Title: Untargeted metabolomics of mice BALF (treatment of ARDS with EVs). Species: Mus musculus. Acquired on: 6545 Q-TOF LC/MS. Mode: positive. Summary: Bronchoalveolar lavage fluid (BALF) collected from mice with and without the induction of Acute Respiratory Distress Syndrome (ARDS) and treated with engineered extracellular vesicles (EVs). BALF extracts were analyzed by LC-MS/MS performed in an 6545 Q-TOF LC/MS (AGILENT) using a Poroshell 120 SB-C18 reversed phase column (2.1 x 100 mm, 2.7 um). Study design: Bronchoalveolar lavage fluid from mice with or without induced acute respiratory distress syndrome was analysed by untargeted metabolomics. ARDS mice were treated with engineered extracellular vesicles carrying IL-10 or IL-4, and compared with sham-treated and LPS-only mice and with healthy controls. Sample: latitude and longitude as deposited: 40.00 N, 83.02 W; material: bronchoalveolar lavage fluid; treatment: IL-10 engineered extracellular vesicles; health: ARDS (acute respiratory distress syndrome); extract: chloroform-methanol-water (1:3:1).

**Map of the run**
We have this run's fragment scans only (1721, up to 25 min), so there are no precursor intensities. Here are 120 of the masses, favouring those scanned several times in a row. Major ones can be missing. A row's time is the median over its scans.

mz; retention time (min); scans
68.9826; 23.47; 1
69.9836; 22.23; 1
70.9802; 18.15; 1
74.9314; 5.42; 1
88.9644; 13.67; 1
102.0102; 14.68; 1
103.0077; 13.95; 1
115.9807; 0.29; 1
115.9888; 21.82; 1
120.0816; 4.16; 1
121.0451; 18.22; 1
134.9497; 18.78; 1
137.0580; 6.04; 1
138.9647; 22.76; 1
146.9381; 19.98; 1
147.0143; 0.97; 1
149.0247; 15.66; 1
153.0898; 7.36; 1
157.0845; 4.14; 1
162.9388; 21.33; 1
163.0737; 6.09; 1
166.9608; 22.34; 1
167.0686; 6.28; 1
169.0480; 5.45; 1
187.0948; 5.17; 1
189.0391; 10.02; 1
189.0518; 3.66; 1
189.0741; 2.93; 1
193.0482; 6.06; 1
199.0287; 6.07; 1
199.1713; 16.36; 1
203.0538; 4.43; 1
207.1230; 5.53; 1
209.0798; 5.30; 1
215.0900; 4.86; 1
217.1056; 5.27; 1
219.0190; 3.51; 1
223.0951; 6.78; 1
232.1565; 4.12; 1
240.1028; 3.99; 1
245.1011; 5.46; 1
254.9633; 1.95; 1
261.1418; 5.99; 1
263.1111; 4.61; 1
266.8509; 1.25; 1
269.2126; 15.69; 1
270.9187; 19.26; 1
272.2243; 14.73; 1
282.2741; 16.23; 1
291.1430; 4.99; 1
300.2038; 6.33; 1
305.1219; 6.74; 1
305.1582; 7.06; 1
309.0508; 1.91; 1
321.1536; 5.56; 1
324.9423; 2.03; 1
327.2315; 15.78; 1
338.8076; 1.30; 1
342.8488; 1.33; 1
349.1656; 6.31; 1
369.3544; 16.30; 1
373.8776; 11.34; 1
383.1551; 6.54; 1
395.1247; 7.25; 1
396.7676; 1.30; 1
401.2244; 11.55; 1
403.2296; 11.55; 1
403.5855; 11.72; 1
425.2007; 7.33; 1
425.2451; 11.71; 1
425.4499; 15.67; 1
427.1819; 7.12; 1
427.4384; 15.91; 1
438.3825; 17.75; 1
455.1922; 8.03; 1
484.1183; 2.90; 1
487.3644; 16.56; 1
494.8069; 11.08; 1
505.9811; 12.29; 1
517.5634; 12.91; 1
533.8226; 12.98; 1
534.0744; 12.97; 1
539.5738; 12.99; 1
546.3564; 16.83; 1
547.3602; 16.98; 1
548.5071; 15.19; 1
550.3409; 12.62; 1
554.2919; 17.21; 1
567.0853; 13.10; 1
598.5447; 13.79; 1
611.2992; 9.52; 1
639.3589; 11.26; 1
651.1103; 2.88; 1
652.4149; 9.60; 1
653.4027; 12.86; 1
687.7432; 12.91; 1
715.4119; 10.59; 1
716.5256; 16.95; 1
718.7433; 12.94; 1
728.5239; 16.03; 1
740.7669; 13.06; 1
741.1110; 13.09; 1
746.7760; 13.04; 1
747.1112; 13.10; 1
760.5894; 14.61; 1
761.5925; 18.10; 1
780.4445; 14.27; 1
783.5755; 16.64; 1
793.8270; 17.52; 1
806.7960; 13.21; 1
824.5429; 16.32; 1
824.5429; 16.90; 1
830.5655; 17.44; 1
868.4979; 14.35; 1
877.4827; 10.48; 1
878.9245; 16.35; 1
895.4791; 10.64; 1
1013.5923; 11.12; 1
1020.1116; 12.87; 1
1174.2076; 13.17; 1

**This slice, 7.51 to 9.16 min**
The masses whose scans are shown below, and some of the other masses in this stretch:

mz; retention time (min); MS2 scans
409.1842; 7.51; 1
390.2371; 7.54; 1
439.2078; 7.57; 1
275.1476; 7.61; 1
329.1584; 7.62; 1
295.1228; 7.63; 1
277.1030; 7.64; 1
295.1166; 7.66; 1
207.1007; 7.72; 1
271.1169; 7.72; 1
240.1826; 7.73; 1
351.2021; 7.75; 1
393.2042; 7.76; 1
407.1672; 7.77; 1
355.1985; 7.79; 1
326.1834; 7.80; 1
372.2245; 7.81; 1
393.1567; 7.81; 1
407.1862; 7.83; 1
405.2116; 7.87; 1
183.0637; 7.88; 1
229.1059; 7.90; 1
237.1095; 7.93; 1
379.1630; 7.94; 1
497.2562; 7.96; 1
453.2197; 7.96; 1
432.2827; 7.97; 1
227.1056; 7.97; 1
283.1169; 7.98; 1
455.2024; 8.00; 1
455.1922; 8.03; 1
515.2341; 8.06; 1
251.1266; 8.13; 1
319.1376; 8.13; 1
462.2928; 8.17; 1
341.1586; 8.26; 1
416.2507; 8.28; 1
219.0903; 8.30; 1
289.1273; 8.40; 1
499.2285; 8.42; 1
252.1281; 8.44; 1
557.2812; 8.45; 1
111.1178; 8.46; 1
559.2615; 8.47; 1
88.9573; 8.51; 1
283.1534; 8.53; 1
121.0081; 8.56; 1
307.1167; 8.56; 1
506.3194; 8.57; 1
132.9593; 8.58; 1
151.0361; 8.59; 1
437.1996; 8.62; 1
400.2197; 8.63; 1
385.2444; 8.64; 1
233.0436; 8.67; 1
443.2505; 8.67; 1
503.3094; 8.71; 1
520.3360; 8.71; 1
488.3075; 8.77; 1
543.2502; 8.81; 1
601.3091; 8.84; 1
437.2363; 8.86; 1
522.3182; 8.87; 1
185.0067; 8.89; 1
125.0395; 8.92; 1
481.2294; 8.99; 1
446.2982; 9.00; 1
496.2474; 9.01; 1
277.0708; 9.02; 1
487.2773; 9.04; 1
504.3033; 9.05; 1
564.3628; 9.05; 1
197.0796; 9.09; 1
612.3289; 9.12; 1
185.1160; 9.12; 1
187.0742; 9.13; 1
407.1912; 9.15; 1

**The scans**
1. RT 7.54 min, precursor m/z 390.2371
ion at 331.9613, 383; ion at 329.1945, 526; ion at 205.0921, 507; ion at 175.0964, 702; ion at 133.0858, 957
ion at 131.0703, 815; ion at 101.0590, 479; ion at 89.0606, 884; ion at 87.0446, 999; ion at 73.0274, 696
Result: No confident match or formula.

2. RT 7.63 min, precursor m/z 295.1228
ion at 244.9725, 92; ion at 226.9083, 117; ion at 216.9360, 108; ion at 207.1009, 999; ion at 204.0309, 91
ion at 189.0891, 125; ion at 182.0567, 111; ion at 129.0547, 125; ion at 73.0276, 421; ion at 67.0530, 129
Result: Unknown.

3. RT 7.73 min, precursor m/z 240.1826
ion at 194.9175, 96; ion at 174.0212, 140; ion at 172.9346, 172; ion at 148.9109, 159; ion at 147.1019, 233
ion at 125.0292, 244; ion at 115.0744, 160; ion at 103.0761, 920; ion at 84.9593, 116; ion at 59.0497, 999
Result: C10H22O5, seen as [M+NH4]+; assigned to Tetraglyme, COCCOCCOCCOCCOC. Confidence 0.92. Likely class: Organooxygen compounds. This scan alone may not settle the call.
Chance of each structure for C10H22O5 [M+NH4]+:
- Tetraglyme, COCCOCCOCCOCCOC, p=92%
- not listed, p=8%
Peak formulas, by exact mass:
- 59.0497: C3H7O+
- 103.0761: C5H11O2+ from *CCOCCOC
- 147.1019: C7H15O3+ from *CCOCCOCCOC

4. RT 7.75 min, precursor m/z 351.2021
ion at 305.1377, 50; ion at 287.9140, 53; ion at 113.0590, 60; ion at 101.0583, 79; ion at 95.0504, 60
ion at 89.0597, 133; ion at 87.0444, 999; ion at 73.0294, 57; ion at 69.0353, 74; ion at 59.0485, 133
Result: No annotation.

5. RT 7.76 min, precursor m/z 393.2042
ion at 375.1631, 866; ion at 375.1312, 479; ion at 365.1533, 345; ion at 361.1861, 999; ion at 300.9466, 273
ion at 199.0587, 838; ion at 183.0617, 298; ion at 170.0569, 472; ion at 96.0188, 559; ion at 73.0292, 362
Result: Not annotated.

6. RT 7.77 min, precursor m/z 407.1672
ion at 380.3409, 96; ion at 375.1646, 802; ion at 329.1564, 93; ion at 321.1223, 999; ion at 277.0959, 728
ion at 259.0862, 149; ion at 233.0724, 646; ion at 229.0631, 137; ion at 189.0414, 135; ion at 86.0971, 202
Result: No annotation.

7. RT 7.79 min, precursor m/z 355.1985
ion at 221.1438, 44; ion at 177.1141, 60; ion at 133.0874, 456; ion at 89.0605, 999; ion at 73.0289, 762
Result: C15H31O9+; most likely C15H30O9 as [M+H]+. No structure assigned. Confidence 0.97. Likely class: Carboxylic acids and derivatives.
Chance of each structure for C15H30O9 [M+H]+:
- O=COCCOCCOCCOCCOCCOCCOCCO (in silico), p=22%
- not listed, p=78%
Peak formulas, by exact mass:
- 73.0289: C3H5O2+
- 89.0605: C4H9O2+
- 133.0874: C6H13O3+

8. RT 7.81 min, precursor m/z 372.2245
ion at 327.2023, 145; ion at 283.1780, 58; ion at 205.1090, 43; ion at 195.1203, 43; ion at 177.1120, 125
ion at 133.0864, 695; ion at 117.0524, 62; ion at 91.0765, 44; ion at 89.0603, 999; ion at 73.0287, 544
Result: Appears at about the same time as scan 7, and the two masses fit one molecule, C15H30O9, as [M+H]+ there and [M+NH4]+ here. The ion is then C15H34NO9+.
Chance of each structure for C15H30O9 [M+NH4]+:
- O=COCCOCCOCCOCCOCCOCCOCCO (in silico), p=22%
- O=C(O)CCOCCOCCOCCOCCOCCOCCO, p=5%
- not listed, p=73%
Peak formulas, by exact mass:
- 73.0287: C3H5O2+
- 89.0603: C4H9O2+
- 91.0765: C4H11O2+
- 133.0864: C6H13O3+
- 327.2023: C14H31O8+

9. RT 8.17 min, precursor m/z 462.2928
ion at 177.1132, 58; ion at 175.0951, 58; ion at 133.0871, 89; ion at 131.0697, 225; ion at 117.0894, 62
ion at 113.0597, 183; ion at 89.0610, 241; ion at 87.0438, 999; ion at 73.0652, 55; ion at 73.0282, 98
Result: C19H44NO11+; most likely C19H40O11 as [M+NH4]+. No structure assigned. Confidence 0.74. Likely class: Organooxygen compounds.
Chance of each structure for C19H40O11 [M+NH4]+:
- COC(O)COCCOCCOCCOCCOCCOCCOCCOCCO, p=18%
- OCCOCCOCCOCCOCCOCCOCCOCCOCCOCO, p=5%
- not listed, p=77%
Peak formulas, by exact mass:
- 73.0282: C3H5O2+
- 73.0652: C4H9O+
- 87.0438: C4H7O2+
- 89.0610: C4H9O2+
- 113.0597: C6H9O2+
- 133.0871: C6H13O3+
- 177.1132: C8H17O4+

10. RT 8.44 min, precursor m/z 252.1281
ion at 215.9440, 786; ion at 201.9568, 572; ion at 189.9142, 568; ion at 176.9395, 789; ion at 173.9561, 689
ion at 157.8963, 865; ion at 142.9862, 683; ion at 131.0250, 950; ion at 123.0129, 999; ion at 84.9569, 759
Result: No annotation.

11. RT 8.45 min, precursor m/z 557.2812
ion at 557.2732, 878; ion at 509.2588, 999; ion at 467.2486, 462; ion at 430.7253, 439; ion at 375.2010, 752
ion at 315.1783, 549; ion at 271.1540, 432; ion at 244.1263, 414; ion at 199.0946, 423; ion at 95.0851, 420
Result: Unassigned.

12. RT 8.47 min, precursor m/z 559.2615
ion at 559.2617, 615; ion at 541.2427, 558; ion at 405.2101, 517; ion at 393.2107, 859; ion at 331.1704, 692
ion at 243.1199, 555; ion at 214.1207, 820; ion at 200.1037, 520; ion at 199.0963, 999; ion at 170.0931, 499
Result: Not annotated.

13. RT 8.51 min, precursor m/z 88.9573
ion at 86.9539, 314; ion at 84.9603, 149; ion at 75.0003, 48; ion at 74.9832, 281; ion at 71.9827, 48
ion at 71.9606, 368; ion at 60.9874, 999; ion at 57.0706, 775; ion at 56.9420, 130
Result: Reads as inorganic or metal-containing ion. Confidence 0.80.

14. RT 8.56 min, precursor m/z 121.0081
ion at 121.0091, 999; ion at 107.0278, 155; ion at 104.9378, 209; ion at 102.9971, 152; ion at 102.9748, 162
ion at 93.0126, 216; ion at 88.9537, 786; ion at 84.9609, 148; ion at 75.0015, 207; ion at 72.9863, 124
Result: Reads as inorganic or metal-containing ion. Confidence 0.80.

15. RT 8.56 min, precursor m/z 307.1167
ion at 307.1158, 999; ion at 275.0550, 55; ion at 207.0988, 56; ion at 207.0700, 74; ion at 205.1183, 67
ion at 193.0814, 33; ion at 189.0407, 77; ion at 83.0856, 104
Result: Ion formula C14H20NaO6+; adduct and structure open. Another ion of the same compound would help confirm this.

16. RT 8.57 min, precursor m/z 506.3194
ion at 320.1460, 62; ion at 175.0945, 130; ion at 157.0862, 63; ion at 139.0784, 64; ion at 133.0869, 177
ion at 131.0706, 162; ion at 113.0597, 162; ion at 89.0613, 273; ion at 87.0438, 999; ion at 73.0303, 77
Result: Unassigned.

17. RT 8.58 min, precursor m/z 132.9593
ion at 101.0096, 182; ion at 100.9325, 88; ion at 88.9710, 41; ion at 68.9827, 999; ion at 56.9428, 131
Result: Reads as inorganic or metal-containing ion. Confidence 0.80.

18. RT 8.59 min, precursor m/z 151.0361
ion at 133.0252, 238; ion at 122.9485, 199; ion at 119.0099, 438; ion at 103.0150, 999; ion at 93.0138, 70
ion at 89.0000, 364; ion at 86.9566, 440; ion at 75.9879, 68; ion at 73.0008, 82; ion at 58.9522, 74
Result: Mass differences fit H2O to 133.0252, CH4O to 119.0099.

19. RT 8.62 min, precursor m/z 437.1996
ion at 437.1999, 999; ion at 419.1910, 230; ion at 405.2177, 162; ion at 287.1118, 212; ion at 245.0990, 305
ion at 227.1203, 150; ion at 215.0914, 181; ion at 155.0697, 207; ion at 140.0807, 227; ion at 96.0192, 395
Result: Unknown.

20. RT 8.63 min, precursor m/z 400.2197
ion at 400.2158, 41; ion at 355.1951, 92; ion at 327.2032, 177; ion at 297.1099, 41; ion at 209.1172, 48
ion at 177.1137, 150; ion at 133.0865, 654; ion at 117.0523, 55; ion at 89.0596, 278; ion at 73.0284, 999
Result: Ion formula probably C16H34NO10+. Confidence 0.65.
Chance of each structure for C16H30O10 [M+NH4]+:
- O=C(O)CCOCCOCCOCCOCCOCCOCCC(=O)O, p=38%
- O=COCCOCCOCCOCCOCCOCCOCCOC=O (in silico), p=3%
- not listed, p=59%
Peak formulas, by exact mass:
- 73.0284: C3H5O2+
- 89.0596: C4H9O2+
- 133.0865: C6H13O3+
- 177.1137: C8H17O4+
- 327.2032: C14H31O8+
- 400.2158: C16H34NO10+ precursor

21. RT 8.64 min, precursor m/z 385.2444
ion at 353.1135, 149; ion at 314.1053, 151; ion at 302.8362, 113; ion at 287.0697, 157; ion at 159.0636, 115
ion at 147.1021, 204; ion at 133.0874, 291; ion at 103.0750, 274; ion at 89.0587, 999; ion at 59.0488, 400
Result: Ion formula probably C17H37O9+. This scan alone may not settle the call.

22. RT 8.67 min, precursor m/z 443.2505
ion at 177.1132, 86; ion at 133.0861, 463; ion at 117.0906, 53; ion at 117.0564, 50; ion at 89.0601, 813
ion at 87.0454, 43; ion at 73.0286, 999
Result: C19H39O11+; most likely C19H38O11 as [M+H]+. No structure assigned. Confidence 0.76.
Chance of each structure for C19H38O11 [M+H]+:
- O=COCCOCCOCCOCCOCCOCCOCCOCCOCCO (in silico), p=17%
- O=C(O)CCOCCOCCOCCOCCOCCOCCOCCOCCO, p=5%
- not listed, p=78%
Peak formulas, by exact mass:
- 73.0286: C3H5O2+
- 87.0454: C4H7O2+
- 89.0601: C4H9O2+
- 117.0906: C6H13O2+
- 133.0861: C6H13O3+
- 177.1132: C8H17O4+

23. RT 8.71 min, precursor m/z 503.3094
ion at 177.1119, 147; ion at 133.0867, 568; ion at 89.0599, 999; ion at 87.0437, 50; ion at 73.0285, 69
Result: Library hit: undecaethylene glycol; C22H46O12; [M+H]+; OCCOCCOCCOCCOCCOCCOCCOCCOCCOCCOCCO. Belongs to Organooxygen compounds.
Peak formulas, by exact mass:
- 87.0437: C4H7O2+
- 89.0599: C4H9O2+ from *CCOCCO
- 133.0867: C6H13O3+ from *CCOCCOCCO

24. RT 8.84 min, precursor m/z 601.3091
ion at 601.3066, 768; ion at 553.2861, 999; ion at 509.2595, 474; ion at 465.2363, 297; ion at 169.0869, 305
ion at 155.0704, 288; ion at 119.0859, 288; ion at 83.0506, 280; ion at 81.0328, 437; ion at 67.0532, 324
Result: No confident match or formula.

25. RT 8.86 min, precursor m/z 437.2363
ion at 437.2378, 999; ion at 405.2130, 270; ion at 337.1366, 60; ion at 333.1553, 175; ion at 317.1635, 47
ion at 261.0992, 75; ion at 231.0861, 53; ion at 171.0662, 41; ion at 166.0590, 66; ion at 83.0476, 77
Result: Not annotated.

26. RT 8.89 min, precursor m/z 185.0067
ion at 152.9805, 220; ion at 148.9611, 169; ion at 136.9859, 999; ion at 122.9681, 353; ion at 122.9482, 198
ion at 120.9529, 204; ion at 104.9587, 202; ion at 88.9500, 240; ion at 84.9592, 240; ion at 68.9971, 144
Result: Reads as inorganic or metal-containing ion. Confidence 0.65.

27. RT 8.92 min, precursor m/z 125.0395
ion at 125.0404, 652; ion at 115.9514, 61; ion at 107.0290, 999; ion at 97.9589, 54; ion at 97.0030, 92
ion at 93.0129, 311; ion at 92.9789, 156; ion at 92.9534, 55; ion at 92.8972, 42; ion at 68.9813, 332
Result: Likely aluminium adduct ion: AlC2H10O4+. Confidence 0.79.

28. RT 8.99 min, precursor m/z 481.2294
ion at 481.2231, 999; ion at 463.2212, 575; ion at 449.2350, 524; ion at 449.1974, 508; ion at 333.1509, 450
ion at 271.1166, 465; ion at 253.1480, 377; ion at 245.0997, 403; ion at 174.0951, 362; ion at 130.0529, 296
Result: Unknown.

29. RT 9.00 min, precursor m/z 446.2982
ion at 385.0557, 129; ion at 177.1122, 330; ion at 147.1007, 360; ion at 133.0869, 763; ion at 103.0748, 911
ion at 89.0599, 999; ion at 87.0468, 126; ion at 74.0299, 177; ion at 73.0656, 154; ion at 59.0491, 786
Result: No annotation.

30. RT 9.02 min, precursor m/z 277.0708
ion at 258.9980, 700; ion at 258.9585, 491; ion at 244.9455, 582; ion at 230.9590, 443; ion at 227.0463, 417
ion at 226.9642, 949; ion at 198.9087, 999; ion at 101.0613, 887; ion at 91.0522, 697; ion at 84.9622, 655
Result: Ion formula probably C12H14NaO6+. Another ion of the same compound would help confirm this. Some main peaks are unassigned, so the spectrum may be mixed.

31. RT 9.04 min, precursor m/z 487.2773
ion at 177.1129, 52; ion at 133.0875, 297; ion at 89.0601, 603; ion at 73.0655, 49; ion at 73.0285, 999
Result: Ion formula probably C21H43O12+. Confidence 0.54.
Chance of each structure for C21H42O12 [M+H]+:
- O=COCCOCCOCCOCCOCCOCCOCCOCCOCCOCCO (in silico), p=14%
- not listed, p=86%
Peak formulas, by exact mass:
- 73.0285: C3H5O2+
- 73.0655: C4H9O+
- 89.0601: C4H9O2+
- 133.0875: C6H13O3+
- 177.1129: C8H17O4+

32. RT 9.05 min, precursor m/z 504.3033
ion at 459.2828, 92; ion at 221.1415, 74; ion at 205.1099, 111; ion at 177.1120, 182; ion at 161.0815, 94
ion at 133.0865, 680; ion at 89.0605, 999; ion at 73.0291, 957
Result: C21H46NO12+; most likely C21H42O12 as [M+NH4]+. No structure assigned. Confidence 0.92. Likely class: Carboxylic acids and derivatives.
Peak formulas, by exact mass:
- 73.0291: C3H5O2+
- 89.0605: C4H9O2+
- 133.0865: C6H13O3+
- 161.0815: C7H13O4+
- 205.1099: C12H15NO2+•
- 459.2828: C20H43O11+

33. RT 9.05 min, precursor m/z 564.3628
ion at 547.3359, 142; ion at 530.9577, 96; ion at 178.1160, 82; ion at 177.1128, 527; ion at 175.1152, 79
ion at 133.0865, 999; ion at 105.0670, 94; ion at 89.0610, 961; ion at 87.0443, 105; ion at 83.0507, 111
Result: Ion formula probably C24H54NO13+. Another ion of the same compound would help confirm this. Confidence 0.90.
Peak formulas, by exact mass:
- 87.0443: C4H7O2+
- 89.0610: C4H9O2+
- 133.0865: C6H13O3+
- 177.1128: C8H17O4+
- 547.3359: C24H51O13+

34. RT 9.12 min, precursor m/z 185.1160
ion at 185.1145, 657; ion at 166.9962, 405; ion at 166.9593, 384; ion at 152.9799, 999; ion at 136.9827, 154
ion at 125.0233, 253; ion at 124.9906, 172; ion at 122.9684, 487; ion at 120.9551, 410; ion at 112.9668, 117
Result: Ion formula C8H18NaO3+; adduct and structure open. Another ion of the same compound would help confirm this. Some main peaks are unassigned, so the spectrum may be mixed.

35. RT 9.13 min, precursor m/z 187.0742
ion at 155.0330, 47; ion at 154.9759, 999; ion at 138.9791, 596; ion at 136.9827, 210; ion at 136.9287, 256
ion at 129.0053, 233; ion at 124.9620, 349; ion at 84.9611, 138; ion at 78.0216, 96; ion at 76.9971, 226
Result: Ion formula probably C10H12NaO2+. Another ion of the same compound would help confirm this. Some main peaks are unassigned, so the spectrum may be mixed.

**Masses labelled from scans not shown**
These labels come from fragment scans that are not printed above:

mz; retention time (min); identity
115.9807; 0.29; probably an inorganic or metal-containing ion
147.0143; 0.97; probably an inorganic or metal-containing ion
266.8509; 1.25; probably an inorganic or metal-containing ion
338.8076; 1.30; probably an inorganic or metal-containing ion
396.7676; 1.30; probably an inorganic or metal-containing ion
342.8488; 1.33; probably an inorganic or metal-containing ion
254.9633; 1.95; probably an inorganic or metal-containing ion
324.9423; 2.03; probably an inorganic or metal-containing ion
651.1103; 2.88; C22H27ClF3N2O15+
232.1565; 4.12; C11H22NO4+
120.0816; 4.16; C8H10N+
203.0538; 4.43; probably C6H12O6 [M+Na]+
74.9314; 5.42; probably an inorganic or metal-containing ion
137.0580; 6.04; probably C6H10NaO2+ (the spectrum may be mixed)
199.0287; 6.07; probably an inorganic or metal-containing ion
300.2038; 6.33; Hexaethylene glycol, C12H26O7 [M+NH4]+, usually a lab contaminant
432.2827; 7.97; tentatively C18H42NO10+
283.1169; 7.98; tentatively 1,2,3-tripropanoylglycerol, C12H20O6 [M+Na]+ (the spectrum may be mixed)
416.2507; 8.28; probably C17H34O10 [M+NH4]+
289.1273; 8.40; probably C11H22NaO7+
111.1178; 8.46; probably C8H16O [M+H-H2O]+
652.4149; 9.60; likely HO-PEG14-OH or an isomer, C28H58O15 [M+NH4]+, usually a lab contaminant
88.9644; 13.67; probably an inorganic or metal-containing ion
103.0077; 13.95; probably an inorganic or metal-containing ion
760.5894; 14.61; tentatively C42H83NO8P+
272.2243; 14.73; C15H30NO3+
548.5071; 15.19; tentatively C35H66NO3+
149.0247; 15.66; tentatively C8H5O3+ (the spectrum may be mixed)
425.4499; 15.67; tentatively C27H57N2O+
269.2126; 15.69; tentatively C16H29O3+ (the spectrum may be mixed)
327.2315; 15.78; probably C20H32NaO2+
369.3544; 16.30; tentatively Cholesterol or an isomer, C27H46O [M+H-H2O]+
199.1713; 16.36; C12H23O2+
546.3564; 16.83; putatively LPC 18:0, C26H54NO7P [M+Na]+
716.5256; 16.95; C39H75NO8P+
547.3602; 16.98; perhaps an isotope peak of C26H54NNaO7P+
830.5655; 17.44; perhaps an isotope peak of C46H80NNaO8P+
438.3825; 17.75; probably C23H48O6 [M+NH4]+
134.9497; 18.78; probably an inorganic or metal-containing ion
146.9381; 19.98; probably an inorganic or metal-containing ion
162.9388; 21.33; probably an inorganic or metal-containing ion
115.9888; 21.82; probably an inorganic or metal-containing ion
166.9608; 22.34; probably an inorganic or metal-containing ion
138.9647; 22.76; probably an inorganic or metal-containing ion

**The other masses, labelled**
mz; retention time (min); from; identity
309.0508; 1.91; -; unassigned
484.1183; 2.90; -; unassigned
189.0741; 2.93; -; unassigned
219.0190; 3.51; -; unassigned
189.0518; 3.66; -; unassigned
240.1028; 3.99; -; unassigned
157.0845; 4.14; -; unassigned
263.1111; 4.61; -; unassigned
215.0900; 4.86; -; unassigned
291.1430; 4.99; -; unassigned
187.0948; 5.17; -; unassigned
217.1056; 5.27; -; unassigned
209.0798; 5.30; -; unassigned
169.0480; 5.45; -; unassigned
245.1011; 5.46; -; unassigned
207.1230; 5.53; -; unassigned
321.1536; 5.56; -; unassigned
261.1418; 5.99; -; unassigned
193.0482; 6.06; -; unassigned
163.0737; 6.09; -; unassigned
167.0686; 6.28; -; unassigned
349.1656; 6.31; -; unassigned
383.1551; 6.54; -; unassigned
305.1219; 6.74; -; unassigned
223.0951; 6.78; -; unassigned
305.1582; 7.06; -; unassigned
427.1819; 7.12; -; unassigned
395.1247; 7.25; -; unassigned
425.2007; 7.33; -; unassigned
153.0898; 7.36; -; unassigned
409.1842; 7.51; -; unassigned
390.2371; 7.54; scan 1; unassigned
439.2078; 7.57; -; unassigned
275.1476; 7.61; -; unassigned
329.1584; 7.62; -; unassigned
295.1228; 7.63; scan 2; unassigned
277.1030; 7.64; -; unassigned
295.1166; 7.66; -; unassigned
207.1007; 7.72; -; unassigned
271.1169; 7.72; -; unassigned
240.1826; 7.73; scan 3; likely Tetraglyme, C10H22O5 [M+NH4]+, usually a lab contaminant
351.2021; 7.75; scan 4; unassigned
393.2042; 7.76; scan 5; unassigned
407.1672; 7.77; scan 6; unassigned
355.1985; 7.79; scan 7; probably C15H30O9 [M+H]+
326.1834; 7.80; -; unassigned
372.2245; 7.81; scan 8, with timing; probably [M+NH4]+ of the molecule that gives 355.1985 (C15H30O9)
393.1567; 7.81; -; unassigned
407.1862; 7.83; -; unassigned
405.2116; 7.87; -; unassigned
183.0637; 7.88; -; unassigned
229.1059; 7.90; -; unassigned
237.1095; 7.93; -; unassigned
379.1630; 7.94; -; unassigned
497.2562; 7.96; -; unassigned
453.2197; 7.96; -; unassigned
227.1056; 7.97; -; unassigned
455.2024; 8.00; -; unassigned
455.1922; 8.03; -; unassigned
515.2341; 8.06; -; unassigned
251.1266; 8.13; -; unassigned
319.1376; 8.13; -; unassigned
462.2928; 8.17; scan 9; probably C19H40O11 [M+NH4]+
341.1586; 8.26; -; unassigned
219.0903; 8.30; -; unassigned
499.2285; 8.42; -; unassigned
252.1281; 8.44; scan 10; unassigned
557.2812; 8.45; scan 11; unassigned
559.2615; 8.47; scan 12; unassigned
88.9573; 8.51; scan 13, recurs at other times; probably an inorganic or metal-containing ion (perhaps background, or a peak's tail)
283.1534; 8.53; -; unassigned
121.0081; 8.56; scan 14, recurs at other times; probably an inorganic or metal-containing ion (perhaps background, or a peak's tail)
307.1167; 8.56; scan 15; probably C14H20NaO6+
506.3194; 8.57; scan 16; unassigned
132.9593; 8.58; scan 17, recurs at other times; probably an inorganic or metal-containing ion (perhaps background, or a peak's tail)
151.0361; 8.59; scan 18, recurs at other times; unassigned (perhaps background, or a peak's tail)
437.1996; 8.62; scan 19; unassigned
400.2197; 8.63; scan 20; tentatively C16H34NO10+
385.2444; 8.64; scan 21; tentatively C17H37O9+
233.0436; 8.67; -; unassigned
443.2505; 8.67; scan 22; probably C19H38O11 [M+H]+
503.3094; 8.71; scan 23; putatively undecaethylene glycol, C22H46O12 [M+H]+, usually a lab contaminant
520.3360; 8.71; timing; probably [M+NH4]+ of the molecule that gives 503.3094 (putatively undecaethylene glycol), usually a lab contaminant
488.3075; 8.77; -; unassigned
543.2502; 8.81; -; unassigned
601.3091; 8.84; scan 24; unassigned
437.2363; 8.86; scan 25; unassigned
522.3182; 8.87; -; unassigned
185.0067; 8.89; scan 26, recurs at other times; probably an inorganic or metal-containing ion (perhaps background, or a peak's tail)
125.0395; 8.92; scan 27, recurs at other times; probably an aluminium adduct ion (perhaps background, or a peak's tail)
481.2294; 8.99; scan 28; unassigned
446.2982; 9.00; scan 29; unassigned
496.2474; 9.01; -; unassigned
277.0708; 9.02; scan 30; tentatively C12H14NaO6+ (the spectrum may be mixed)
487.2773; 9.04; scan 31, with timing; probably [M+H]+ of the molecule that gives 504.3033 (C21H42O12)
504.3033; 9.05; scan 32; probably C21H42O12 [M+NH4]+
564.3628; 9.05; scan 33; tentatively C24H54NO13+
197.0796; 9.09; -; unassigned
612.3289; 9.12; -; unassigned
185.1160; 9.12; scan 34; probably C8H18NaO3+ (the spectrum may be mixed)
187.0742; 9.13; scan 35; tentatively C10H12NaO2+ (the spectrum may be mixed)
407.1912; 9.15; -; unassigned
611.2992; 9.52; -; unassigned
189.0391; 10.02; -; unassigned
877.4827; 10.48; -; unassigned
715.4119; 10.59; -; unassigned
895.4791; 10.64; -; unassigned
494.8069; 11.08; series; probably an ethoxylated polymer, in a series 44.026 Da apart in neutral mass
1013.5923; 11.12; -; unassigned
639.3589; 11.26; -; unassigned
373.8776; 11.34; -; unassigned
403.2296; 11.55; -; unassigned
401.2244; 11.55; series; probably an ethoxylated polymer, in a series 44.026 Da apart in neutral mass
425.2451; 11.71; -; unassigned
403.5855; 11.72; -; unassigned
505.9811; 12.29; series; probably an ethoxylated polymer, in a series 44.026 Da apart in neutral mass
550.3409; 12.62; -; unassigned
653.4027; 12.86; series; probably an ethoxylated polymer, in a series 44.026 Da apart in neutral mass
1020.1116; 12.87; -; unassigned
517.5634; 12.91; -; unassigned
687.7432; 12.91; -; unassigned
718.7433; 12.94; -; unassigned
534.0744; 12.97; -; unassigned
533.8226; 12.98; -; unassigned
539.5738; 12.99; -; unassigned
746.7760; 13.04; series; probably an ethoxylated polymer, in a series 44.026 Da apart in neutral mass
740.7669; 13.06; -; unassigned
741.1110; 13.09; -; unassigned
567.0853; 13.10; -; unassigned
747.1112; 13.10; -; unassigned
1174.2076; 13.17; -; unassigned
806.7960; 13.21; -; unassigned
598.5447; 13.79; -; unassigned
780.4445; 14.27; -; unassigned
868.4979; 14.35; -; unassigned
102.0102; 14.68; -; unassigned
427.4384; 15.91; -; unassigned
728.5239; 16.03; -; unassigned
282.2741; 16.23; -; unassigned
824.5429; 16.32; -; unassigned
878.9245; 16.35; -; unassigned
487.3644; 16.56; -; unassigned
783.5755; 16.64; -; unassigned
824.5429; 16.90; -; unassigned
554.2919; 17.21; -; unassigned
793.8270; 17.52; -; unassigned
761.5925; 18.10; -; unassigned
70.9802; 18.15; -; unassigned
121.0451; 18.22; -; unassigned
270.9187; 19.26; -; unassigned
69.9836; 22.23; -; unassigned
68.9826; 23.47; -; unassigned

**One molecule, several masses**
- At 7.79 min, 2 masses probably come from one molecule, C15H30O9: 355.1985 [M+H]+ and 372.2245 [M+NH4]+.
- At 8.71 min, 2 masses probably come from one molecule, putatively undecaethylene glycol (C22H46O12), usually a lab contaminant: 503.3094 [M+H]+ and 520.3360 [M+NH4]+.
- At 9.05 min, 2 masses probably come from one molecule, C21H42O12: 504.3033 [M+NH4]+ and 487.2773 [M+H]+.